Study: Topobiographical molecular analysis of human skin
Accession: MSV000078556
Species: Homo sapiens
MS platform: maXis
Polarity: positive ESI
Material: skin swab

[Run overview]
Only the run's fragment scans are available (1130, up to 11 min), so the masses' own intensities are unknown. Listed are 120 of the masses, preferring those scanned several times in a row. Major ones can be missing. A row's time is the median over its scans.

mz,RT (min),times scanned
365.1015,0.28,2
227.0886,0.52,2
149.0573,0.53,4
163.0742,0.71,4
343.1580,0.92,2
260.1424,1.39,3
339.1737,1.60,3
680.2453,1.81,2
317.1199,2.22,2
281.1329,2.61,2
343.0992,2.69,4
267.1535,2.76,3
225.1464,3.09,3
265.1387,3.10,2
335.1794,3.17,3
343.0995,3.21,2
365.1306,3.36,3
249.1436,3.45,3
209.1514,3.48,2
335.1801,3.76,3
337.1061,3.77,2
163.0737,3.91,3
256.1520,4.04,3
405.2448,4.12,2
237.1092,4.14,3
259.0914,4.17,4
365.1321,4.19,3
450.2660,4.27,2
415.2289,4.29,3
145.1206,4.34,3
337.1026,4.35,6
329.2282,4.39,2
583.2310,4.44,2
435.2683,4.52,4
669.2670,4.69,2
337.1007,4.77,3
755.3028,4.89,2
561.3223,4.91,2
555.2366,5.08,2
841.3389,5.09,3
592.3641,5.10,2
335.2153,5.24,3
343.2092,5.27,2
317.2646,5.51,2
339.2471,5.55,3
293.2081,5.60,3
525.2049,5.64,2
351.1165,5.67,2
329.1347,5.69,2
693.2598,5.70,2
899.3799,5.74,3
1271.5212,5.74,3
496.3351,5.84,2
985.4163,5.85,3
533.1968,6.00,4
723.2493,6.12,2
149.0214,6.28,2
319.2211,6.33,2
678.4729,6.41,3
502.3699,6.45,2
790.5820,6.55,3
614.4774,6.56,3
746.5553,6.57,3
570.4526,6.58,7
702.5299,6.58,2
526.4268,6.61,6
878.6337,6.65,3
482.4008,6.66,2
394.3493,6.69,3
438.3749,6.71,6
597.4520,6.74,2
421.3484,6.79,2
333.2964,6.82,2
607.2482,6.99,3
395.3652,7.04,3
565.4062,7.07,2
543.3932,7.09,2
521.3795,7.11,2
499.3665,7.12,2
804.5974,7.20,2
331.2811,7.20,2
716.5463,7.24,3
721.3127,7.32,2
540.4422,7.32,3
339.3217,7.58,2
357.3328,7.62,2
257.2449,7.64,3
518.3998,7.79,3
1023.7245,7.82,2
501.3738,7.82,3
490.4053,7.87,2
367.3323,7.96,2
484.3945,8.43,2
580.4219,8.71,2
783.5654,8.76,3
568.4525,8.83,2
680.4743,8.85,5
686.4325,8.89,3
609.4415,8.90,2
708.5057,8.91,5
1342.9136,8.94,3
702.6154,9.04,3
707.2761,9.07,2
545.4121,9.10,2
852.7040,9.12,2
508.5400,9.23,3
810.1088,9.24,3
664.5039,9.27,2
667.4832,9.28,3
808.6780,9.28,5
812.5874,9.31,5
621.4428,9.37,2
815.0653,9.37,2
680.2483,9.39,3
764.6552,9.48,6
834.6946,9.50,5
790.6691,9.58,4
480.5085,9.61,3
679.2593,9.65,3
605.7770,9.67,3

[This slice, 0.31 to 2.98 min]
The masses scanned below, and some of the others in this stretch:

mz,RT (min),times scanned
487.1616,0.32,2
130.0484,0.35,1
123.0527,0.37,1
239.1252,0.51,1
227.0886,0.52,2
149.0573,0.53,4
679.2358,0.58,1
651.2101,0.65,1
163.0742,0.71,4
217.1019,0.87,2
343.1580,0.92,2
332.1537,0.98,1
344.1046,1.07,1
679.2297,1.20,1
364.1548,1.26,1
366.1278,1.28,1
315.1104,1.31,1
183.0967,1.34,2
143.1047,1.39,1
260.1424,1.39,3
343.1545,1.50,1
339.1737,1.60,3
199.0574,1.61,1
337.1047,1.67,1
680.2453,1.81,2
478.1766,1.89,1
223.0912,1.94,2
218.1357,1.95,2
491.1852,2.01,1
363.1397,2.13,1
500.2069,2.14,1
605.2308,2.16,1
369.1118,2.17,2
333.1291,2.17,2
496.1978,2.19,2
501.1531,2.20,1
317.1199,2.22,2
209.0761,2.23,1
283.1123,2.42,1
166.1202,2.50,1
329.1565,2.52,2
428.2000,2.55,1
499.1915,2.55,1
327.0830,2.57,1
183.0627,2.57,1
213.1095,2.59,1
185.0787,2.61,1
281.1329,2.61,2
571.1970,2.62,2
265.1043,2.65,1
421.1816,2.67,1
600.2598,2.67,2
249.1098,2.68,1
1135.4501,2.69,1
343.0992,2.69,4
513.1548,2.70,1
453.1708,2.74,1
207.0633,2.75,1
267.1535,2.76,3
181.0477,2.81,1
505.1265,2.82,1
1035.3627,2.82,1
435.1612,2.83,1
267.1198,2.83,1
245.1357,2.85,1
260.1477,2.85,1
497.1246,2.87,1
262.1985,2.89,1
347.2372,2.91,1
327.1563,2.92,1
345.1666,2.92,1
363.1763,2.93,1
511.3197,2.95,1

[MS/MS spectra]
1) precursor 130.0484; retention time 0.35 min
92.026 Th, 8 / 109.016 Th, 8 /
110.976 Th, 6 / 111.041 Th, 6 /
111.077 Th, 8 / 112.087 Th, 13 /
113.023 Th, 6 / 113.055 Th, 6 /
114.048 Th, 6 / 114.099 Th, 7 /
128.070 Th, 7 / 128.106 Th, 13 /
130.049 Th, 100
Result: Best ion formula, uncertain: C5H8NO3+. Possibly formed in the source.

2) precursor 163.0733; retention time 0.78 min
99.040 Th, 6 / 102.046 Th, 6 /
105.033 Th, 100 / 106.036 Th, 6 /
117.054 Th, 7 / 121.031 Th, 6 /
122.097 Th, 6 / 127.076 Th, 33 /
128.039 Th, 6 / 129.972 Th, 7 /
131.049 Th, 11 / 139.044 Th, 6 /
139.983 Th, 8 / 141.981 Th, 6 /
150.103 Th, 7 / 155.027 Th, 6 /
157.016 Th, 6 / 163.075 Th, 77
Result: Best ion formula, uncertain: C10H11O2+. This scan alone may not settle the call.
Assigned peaks:
163.075: C10H11O2+ (precursor)
131.049: C9H7O+ loss of CH4O
105.033: C7H5O+ loss of C3H6O
Candidates, with the chance of each:
Benzoylacetone, CC(=O)CC(=O)c1ccccc1 as [M+H]+, p=28%
Allyl benzoate, C=CCOC(=O)c1ccccc1 as [M+H]+, p=14%
3-hydroxypropyl benzoate, O=C(OCCCO)c1ccccc1 as [M+H-H2O]+, p=4%
none of these, p=54%

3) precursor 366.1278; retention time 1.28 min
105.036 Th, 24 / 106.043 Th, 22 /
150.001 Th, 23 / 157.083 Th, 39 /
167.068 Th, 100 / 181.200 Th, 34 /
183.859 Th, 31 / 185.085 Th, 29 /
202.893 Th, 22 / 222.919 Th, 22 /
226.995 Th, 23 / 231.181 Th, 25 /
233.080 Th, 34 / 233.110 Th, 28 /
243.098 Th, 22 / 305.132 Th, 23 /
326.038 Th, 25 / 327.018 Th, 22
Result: Best ion formula, uncertain: C19H21NNaO5+. Another ion of the same compound would help confirm this.

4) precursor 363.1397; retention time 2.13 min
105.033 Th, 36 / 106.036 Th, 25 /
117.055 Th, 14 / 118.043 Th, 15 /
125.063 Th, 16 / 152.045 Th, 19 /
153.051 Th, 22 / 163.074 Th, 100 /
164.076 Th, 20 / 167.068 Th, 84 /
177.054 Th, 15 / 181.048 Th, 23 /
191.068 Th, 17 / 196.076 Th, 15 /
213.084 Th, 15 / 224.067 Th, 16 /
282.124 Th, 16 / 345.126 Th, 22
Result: Best ion formula, uncertain: C19H23O7+. This scan alone may not settle the call.
Assigned peaks:
191.068: C11H11O3+ loss of C8H12O4
181.048: C9H9O4+ loss of C10H14O3
177.054: C10H9O3+ loss of C9H14O4
167.068: C9H11O3+ loss of C10H12O4
163.074: C10H11O2+
117.055: C5H9O3+
105.033: C7H5O+

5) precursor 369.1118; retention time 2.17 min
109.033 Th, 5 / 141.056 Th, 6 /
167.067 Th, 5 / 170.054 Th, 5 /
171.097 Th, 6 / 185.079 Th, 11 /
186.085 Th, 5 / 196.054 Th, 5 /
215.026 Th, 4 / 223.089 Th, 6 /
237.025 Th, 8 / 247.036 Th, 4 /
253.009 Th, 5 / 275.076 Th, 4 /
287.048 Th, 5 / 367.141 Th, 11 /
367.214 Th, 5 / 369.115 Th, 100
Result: Ion formula C15H22NaO9+; adduct and structure open. Another ion of the same compound would help confirm this.

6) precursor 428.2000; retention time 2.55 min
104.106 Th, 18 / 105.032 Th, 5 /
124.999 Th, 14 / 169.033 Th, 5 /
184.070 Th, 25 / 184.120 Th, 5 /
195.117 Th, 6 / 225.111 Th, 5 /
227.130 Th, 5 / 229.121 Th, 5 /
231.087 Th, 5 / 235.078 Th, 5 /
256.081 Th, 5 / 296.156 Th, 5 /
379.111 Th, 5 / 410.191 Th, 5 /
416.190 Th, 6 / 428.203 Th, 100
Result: A weak lead: LPC 9:1;O2, C17H34NO9P, [M+H]+. This scan alone may not settle the call.
Assigned peaks:
428.203: C17H35NO9P+ (precursor)
410.191: C17H33NO8P+ loss of H2O
225.111: C12H17O4+
195.117: C15H15+
124.999: C2H6O4P+
105.032: C7H5O+
104.106: C5H14NO+

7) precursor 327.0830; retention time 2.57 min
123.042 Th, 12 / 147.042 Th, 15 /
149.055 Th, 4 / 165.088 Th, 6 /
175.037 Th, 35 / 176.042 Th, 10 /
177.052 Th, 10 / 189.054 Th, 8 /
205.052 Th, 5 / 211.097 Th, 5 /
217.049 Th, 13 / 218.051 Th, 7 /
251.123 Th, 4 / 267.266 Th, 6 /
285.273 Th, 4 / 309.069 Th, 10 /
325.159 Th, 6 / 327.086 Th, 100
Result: Best ion formula, uncertain: C18H15O6+. This scan alone may not settle the call.
Assigned peaks:
327.086: C18H15O6+ (precursor)
217.049: C12H9O4+ loss of C6H6O2
189.054: C11H9O3+ loss of C7H6O3
177.052: C10H9O3+ loss of C8H6O3
175.037: C10H7O3+ loss of C8H8O3
147.042: C9H7O2+ loss of C9H8O4
123.042: C7H7O2+

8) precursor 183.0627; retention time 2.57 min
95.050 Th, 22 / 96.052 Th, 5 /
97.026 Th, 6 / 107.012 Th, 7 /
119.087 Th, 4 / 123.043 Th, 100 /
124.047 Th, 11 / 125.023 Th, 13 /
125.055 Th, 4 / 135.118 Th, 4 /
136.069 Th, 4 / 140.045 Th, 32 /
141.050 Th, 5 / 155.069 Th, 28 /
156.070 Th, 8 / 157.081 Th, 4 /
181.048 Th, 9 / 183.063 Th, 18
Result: Best ion formula, uncertain: C9H11O4+.
Assigned peaks:
183.063: C9H11O4+ (precursor)
155.069: C8H11O3+ loss of CO
125.023: C6H5O3+ loss of C3H6O
123.043: C7H7O2+ loss of C2H4O2
97.026: C5H5O2+ loss of C4H6O2
95.050: C6H7O+ loss of C3H4O3
Candidates for C9H10O4 [M+H]+, with the chance of each:
Syringaldehyde, COc1cc(C=O)cc(OC)c1O, p=26%
none of these, p=74%

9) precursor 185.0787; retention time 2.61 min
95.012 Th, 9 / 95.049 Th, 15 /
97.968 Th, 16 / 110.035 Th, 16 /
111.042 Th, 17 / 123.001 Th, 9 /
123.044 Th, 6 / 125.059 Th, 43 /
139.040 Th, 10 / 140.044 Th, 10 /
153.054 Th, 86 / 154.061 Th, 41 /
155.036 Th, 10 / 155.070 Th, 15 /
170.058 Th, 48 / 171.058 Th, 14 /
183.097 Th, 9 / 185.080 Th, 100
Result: Likely formula C9H12O4 ([M+H]+, ion C9H13O4+). This scan alone may not settle the call.
Assigned peaks:
185.080: C9H13O4+ (precursor)
155.070: C8H11O3+ loss of CH2O
153.054: C8H9O3+ loss of CH4O
139.040: C7H7O3+ loss of C2H6O
125.059: C7H9O2+ loss of C2H4O2
123.044: C7H7O2+ loss of C2H6O2
111.042: C6H7O2+ loss of C3H6O2
95.049: C6H7O+ loss of C3H6O3
95.012: C5H3O2+ loss of C4H10O2
Candidates for C9H12O4 [M+H]+, with the chance of each:
3,4,5-Trimethoxyphenol, COc1cc(O)cc(OC)c1OC, p=32%
2,4,5-trimethoxyphenol, COc1cc(OC)c(OC)cc1O, p=5%
none of these, p=63%

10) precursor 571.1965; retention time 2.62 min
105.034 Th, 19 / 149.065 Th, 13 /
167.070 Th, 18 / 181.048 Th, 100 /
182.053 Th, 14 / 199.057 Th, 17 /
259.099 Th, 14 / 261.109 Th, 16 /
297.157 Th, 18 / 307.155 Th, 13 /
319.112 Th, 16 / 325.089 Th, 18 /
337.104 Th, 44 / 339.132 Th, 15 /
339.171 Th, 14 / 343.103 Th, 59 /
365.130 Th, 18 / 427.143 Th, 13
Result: Likely formula C26H34O14 ([M+H]+, ion C26H35O14+). This scan alone may not settle the call.
Assigned peaks:
427.143: C16H27O13+ loss of C10H8O
365.130: C11H25O13+
343.103: C15H19O9+
339.171: C25H23O+
325.089: C15H17O8+
319.112: C17H19O6+
307.155: C17H23O5+
261.109: C15H17O4+
259.099: C8H19O9+
199.057: C9H11O5+
181.048: C9H9O4+
167.070: C9H11O3+
105.034: C7H5O+

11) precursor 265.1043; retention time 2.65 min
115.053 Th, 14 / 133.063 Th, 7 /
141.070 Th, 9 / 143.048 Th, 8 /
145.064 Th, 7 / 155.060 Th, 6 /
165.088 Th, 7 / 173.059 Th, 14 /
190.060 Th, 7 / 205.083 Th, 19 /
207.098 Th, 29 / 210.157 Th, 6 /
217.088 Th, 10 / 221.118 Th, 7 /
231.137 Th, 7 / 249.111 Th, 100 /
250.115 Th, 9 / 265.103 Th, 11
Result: Best ion formula, uncertain: C14H17O5+. This scan alone may not settle the call.

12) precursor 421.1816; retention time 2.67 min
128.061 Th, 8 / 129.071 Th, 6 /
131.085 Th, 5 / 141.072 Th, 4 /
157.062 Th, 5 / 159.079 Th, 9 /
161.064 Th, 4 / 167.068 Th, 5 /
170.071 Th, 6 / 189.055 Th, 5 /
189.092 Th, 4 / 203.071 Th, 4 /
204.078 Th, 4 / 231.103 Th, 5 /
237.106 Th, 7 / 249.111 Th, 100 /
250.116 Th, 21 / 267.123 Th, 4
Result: Likely formula C22H28O8 ([M+H]+, ion C22H29O8+).
Assigned peaks:
267.123: C14H19O5+ loss of C8H10O3
249.111: C14H17O4+ loss of C8H12O4
231.103: C14H15O3+ loss of C8H14O5
203.071: C12H11O3+
189.092: C12H13O2+
189.055: C11H9O3+
167.068: C9H11O3+
159.079: C11H11O+
157.062: C11H9O+
131.085: C10H11+
129.071: C10H9+
Candidates for C22H28O8 [M+H]+, with the chance of each:
Lyoniresinol, COc1cc(C2c3c(cc(OC)c(O)c3OC)CC(CO)C2CO)cc(OC)c1O, p=13%
none of these, p=87%

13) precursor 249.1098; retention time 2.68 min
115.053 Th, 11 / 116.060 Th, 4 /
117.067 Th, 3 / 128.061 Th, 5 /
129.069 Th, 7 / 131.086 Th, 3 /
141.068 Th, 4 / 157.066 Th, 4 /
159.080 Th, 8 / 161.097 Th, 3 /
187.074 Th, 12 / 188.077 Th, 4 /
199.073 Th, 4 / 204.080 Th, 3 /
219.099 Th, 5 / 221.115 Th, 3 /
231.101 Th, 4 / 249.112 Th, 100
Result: Best ion formula, uncertain: C14H17O4+. Possibly formed in the source.
Assigned peaks:
249.112: C14H17O4+ (precursor)
231.101: C14H15O3+ loss of H2O
221.115: C13H17O3+ loss of CO
219.099: C13H15O3+ loss of CH2O
199.073: C13H11O2+
187.074: C12H11O2+ loss of C2H6O2
161.097: C11H13O+ loss of C3H4O3
159.080: C11H11O+ loss of C3H6O3
157.066: C11H9O+ loss of C3H8O3
141.068: C11H9+ loss of C3H8O4
131.086: C10H11+ loss of C4H6O4
129.069: C10H9+ loss of C4H8O4
115.053: C9H7+ loss of C5H10O4

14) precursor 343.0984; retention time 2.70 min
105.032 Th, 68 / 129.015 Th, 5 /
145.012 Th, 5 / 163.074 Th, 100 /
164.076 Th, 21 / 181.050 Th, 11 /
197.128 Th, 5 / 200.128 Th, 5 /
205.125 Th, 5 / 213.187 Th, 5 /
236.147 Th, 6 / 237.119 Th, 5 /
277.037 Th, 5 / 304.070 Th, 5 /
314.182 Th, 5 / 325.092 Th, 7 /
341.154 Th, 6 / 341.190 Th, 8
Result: Likely formula C15H20O10 ([M+H-H2O]+, ion C15H19O9+). This scan alone may not settle the call.
Assigned peaks:
325.092: C15H17O8+ loss of H2O
181.050: C9H9O4+ loss of C6H10O5
163.074: C10H11O2+ loss of C5H8O7
145.012: C5H5O5+ loss of C10H14O4
105.032: C7H5O+
Candidates for C15H20O10 [M+H-H2O]+, with the chance of each:
COc1cc(C(=O)OCC2OC(O)C(O)C(O)C2O)cc(OC)c1O, p=24%
Benzoic acid + 1O, 2MeO, O-Hex, COc1cc(C(=O)OC2OC(CO)C(O)C(O)C2O)cc(OC)c1O, p=7%
COc1cc(C(=O)OC2C(O)OC(CO)C(O)C2O)cc(OC)c1O, p=4%
COc1cc(C(=O)OC2C(O)C(O)OC(CO)C2O)cc(OC)c1O (in silico), p=3%
none of these, p=62%

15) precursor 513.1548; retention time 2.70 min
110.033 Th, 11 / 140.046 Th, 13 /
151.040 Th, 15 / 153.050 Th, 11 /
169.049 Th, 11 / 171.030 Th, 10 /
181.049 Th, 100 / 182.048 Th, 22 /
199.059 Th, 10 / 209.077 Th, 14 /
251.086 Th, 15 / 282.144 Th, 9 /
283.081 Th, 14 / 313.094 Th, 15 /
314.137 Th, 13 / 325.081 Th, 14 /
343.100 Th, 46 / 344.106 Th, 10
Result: Best ion formula, uncertain: C23H29O13+. This scan alone may not settle the call.
Assigned peaks:
343.100: C15H19O9+ loss of C8H10O4
283.081: C13H15O7+
251.086: C20H11+
199.059: C9H11O5+
181.049: C9H9O4+
171.030: C7H7O5+
169.049: C8H9O4+
151.040: C8H7O3+
Candidates for C23H28O13 [M+H]+, with the chance of each:
COc1cc(C(=O)OCC2OC(Oc3cc(O)c(OC)c(OC)c3)C(O)C(O)C2O)cc(OC)c1O, p=14%
COc1cc(O)cc(OC)c1OC1OC(COC(=O)c2c(OC)cc(O)cc2OC)C(O)C(O)C1O, p=9%
COc1cc(C(=O)OCC2OC(Oc3c(OC)cc(O)cc3OC)C(O)C(O)C2O)cc(OC)c1O, p=4%
none of these, p=73%

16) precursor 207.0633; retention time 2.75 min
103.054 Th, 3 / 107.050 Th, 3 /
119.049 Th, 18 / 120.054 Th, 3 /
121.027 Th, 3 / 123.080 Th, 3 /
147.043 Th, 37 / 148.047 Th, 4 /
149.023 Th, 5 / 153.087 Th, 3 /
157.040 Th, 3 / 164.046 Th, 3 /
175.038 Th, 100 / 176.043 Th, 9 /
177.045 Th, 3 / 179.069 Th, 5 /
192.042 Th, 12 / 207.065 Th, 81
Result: [M+H-H2O]+ of C11H12O5, probably Sinapic acid, COc1cc(C=CC(=O)O)cc(OC)c1O. Likely class: Cinnamic acids and derivatives.
Assigned peaks:
207.065: C11H11O4+ (precursor)
179.069: C10H11O3+ loss of CO
175.038: C10H7O3+ loss of CH4O
149.023: C8H5O3+ loss of C3H6O
147.043: C9H7O2+ coumaroyl acylium
119.049: C8H7O+ loss of C3H4O3
Candidates for C11H12O5 [M+H-H2O]+, with the chance of each:
Sinapic acid, COc1cc(C=CC(=O)O)cc(OC)c1O, p=81%
none of these, p=19%

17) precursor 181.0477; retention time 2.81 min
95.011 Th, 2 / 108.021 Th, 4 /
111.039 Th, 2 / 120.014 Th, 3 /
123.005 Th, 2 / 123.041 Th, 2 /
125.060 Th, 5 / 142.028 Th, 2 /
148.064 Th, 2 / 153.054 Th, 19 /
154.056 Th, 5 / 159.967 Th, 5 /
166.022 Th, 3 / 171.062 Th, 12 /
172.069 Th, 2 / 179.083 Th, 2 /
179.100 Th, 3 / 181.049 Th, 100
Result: Best ion formula, uncertain: C9H9O4+.

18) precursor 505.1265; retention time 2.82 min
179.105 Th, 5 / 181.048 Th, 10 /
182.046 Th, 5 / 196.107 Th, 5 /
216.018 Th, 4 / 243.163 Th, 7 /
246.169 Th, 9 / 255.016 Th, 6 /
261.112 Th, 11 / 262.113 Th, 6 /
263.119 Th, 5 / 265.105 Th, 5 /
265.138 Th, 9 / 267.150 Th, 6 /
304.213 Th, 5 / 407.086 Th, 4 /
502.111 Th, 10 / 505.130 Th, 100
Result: Best ion formula, uncertain: C22H26NaO12+. Another ion of the same compound would help confirm this.

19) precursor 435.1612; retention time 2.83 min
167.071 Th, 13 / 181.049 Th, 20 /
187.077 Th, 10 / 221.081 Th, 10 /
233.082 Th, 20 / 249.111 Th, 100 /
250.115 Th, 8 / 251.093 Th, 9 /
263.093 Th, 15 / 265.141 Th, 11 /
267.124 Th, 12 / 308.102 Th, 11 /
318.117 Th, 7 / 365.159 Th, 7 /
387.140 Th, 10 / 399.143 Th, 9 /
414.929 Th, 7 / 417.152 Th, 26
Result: Best ion formula, uncertain: C22H27O9+.
Assigned peaks:
417.152: C22H25O8+ loss of H2O
399.143: C22H23O7+ loss of 2 H2O
387.140: C21H23O7+ loss of CH4O2
365.159: C19H25O7+ loss of C3H2O2
267.124: C14H19O5+ loss of C8H8O4
265.141: C15H21O4+ loss of C7H6O5
263.093: C14H15O5+ loss of C8H12O4
251.093: C13H15O5+ loss of C9H12O4
249.111: C14H17O4+ loss of C8H10O5
233.082: C13H13O4+
221.081: C12H13O4+
181.049: C9H9O4+
167.071: C9H11O3+
Candidates for C22H26O9 [M+H]+, with the chance of each:
Ciwujiatone, COc1cc(C(=O)C2COC(c3cc(OC)c(O)c(OC)c3)C2CO)cc(OC)c1O, p=38%
none of these, p=62%

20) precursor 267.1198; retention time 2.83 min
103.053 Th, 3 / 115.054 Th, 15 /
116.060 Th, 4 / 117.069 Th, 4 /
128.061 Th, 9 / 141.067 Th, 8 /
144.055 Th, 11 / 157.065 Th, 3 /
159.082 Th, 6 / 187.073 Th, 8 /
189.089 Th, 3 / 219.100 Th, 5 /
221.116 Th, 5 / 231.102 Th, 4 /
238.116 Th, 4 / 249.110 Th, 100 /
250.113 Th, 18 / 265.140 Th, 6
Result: Best ion formula, uncertain: C14H19O5+. This scan alone may not settle the call.
Assigned peaks:
249.110: C14H17O4+ loss of H2O
221.116: C13H17O3+ loss of CH2O2
219.100: C13H15O3+ loss of CH4O2
187.073: C12H11O2+
115.054: C9H7+ loss of C5H12O5

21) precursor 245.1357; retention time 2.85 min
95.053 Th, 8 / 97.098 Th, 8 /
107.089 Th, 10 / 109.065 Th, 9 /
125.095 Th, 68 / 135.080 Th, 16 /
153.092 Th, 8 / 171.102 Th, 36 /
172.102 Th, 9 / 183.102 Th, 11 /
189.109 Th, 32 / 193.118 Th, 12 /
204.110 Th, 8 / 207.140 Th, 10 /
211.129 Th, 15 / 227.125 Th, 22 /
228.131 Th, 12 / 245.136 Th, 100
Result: Best ion formula, uncertain: C12H21O5+. This scan alone may not settle the call.
Assigned peaks:
245.136: C12H21O5+ (precursor)
227.125: C12H19O4+ loss of H2O
189.109: C9H17O4+ loss of C3H4O
183.102: C10H15O3+ loss of C2H6O2
171.102: C9H15O3+ loss of C3H6O2
135.080: C9H11O+
125.095: C8H13O+ loss of C4H8O4
109.065: C7H9O+ loss of C5H12O4

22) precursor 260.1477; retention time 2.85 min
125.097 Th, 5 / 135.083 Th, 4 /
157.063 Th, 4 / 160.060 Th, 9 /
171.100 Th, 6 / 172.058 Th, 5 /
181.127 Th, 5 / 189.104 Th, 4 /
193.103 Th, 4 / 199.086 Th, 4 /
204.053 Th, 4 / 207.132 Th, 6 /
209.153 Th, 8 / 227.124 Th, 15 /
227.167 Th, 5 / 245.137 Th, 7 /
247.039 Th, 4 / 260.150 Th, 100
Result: Best ion formula, uncertain: C13H18N5O+. This scan alone may not settle the call.

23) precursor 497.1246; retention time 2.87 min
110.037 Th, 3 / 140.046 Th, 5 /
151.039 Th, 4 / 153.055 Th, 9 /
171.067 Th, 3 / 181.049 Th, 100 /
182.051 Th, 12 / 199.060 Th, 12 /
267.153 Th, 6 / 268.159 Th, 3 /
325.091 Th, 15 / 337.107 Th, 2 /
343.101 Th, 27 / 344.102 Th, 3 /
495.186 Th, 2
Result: Likely formula C22H24O13 ([M+H]+, ion C22H25O13+). Likely class: Tannins.
Assigned peaks:
343.101: C15H19O9+ loss of C7H6O4
325.091: C15H17O8+ loss of C7H8O5
199.060: C9H11O5+
181.049: C9H9O4+
153.055: C8H9O3+
Candidates for C22H24O13 [M+H]+, with the chance of each:
COc1cc(C(=O)OCC2OC(Oc3ccc(O)c(C(=O)O)c3)C(O)C(O)C2O)cc(OC)c1O, p=24%
none of these, p=76%

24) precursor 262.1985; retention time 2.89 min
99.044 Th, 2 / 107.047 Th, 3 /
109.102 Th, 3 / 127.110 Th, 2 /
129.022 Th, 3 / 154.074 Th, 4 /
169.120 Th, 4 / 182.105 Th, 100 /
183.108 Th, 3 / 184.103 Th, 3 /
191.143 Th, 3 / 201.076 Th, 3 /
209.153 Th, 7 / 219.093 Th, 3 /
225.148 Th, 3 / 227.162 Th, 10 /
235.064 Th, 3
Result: Best ion formula, uncertain: C13H28NO4+. This scan alone may not settle the call. Much of the strong signal is not assigned to this ion.

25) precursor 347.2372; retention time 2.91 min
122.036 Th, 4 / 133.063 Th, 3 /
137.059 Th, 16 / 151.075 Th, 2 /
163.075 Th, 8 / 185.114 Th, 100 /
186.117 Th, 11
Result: Best ion formula, uncertain: C16H36NaO6+.

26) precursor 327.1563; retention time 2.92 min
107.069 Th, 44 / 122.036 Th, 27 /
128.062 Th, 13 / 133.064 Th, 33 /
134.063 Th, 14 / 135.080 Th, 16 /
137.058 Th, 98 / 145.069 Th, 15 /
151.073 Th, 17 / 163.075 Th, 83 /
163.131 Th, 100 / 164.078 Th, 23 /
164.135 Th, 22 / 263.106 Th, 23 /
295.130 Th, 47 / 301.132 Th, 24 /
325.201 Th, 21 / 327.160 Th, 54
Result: Best ion formula, uncertain: C20H23O4+.
Assigned peaks:
327.160: C20H23O4+ (precursor)
295.130: C19H19O3+ loss of CH4O
263.106: C18H15O2+
163.075: C10H11O2+ loss of C10H12O2
151.073: C9H11O2+ loss of C11H12O2
137.058: C8H9O2+ loss of C12H14O2
135.080: C9H11O+ loss of C11H12O3
133.064: C9H9O+ loss of C11H14O3
107.069: C4H11O3+
Candidates for C20H26O6 [M+H-2H2O]+, with the chance of each:
Secoisolariciresinol, COc1cc(CC(CO)C(CO)Cc2ccc(O)c(OC)c2)ccc1O, p=26%
none of these, p=74%

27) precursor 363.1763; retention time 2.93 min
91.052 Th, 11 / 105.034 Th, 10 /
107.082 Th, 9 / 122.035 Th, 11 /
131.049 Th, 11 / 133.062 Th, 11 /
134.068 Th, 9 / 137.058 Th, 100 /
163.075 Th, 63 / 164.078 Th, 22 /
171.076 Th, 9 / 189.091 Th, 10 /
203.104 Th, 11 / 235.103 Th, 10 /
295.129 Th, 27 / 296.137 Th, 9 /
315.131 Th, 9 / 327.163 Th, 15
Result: [M+H]+ of C20H26O6; a weak lead is Secoisolariciresinol, COc1cc(CC(CO)C(CO)Cc2ccc(O)c(OC)c2)ccc1O or something close to it.
Assigned peaks:
295.129: C19H19O3+
203.104: C13H15O2+ loss of C7H12O4
189.091: C12H13O2+ loss of C8H14O4
163.075: C10H11O2+
137.058: C8H9O2+
131.049: C9H7O+
105.034: C7H5O+
91.052: C7H7+
Candidates for C20H26O6 [M+H]+, with the chance of each:
Secoisolariciresinol, COc1cc(CC(CO)C(CO)Cc2ccc(O)c(OC)c2)ccc1O, p=26%
Ligraminol E, COc1cc(CC(CO)Oc2ccc(CCCO)cc2OC)ccc1O, p=3%
none of these, p=71%

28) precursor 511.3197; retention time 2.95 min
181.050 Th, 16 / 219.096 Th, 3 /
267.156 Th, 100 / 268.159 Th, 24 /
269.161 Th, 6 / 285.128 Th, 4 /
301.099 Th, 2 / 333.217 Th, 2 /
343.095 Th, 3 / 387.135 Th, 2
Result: Ion formula C26H48NaO8+; adduct and structure open. This scan alone may not settle the call.
Assigned peaks:
181.050: C9H9O4+

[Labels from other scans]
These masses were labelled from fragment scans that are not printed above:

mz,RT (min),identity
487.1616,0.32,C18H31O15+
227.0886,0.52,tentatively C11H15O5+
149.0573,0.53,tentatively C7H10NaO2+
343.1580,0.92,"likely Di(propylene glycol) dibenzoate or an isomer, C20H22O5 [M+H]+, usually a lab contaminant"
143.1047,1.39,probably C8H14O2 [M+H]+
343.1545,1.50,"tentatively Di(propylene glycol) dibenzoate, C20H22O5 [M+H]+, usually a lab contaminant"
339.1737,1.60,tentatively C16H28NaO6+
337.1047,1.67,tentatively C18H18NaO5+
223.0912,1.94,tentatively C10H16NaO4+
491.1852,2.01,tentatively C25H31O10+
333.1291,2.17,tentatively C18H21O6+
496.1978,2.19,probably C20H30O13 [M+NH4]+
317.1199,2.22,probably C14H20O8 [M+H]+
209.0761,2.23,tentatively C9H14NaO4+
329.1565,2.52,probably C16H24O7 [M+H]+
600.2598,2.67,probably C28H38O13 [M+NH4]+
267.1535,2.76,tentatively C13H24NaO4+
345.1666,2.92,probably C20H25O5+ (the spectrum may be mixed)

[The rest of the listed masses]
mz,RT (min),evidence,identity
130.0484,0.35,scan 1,tentatively C5H8NO3+
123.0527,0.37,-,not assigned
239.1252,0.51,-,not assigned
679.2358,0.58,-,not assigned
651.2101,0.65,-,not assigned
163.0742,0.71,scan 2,tentatively C10H11O2+
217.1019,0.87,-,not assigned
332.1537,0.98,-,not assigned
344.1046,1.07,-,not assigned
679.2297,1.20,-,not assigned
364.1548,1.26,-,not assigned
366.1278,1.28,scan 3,tentatively C19H21NNaO5+
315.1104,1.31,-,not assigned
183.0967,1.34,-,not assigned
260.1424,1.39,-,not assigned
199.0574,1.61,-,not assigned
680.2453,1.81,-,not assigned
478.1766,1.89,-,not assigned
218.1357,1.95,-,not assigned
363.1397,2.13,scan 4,tentatively C19H23O7+
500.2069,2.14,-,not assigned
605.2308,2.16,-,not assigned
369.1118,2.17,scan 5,probably C15H22NaO9+
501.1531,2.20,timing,probably [M+Na]+ of the molecule that gives 496.1978 (C20H30O13)
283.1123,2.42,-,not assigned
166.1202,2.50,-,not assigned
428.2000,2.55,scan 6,"tentatively LPC 9:1;O2, C17H34NO9P [M+H]+"
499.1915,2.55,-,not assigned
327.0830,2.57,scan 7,tentatively C18H15O6+
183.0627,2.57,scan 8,tentatively C9H11O4+
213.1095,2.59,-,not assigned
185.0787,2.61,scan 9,probably C9H12O4 [M+H]+
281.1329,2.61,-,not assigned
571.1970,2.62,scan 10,probably C26H34O14 [M+H]+
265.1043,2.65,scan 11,tentatively C14H17O5+
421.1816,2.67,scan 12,probably C22H28O8 [M+H]+
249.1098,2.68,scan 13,tentatively C14H17O4+
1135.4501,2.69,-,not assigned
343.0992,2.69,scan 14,probably C15H20O10 [M+H-H2O]+
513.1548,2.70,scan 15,tentatively C23H29O13+
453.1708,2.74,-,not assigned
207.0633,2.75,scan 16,"likely Sinapic acid, C11H12O5 [M+H-H2O]+"
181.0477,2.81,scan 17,tentatively C9H9O4+
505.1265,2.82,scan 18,tentatively C22H26NaO12+
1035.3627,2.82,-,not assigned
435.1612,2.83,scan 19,tentatively C22H27O9+
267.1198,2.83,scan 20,tentatively C14H19O5+
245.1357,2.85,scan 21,tentatively C12H21O5+
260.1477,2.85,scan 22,tentatively C13H18N5O+
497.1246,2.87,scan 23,probably C22H24O13 [M+H]+
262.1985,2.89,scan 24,tentatively C13H28NO4+ (the spectrum may be mixed)
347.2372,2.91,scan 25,tentatively C16H36NaO6+
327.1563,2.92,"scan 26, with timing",probably [M+H-2H2O]+ of the molecule that gives 363.1763 (tentatively Secoisolariciresinol or an isomer)
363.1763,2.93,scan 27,"tentatively Secoisolariciresinol or an isomer, C20H26O6 [M+H]+"
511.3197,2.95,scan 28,probably C26H48NaO8+

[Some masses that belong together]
- At 2.19 min, 2 masses probably come from one molecule, C20H30O13: 496.1978 [M+NH4]+ and 501.1531 [M+Na]+.
- At 2.93 min, 2 masses probably come from one molecule, tentatively Secoisolariciresinol or an isomer (C20H26O6): 363.1763 [M+H]+ and 327.1563 [M+H-2H2O]+.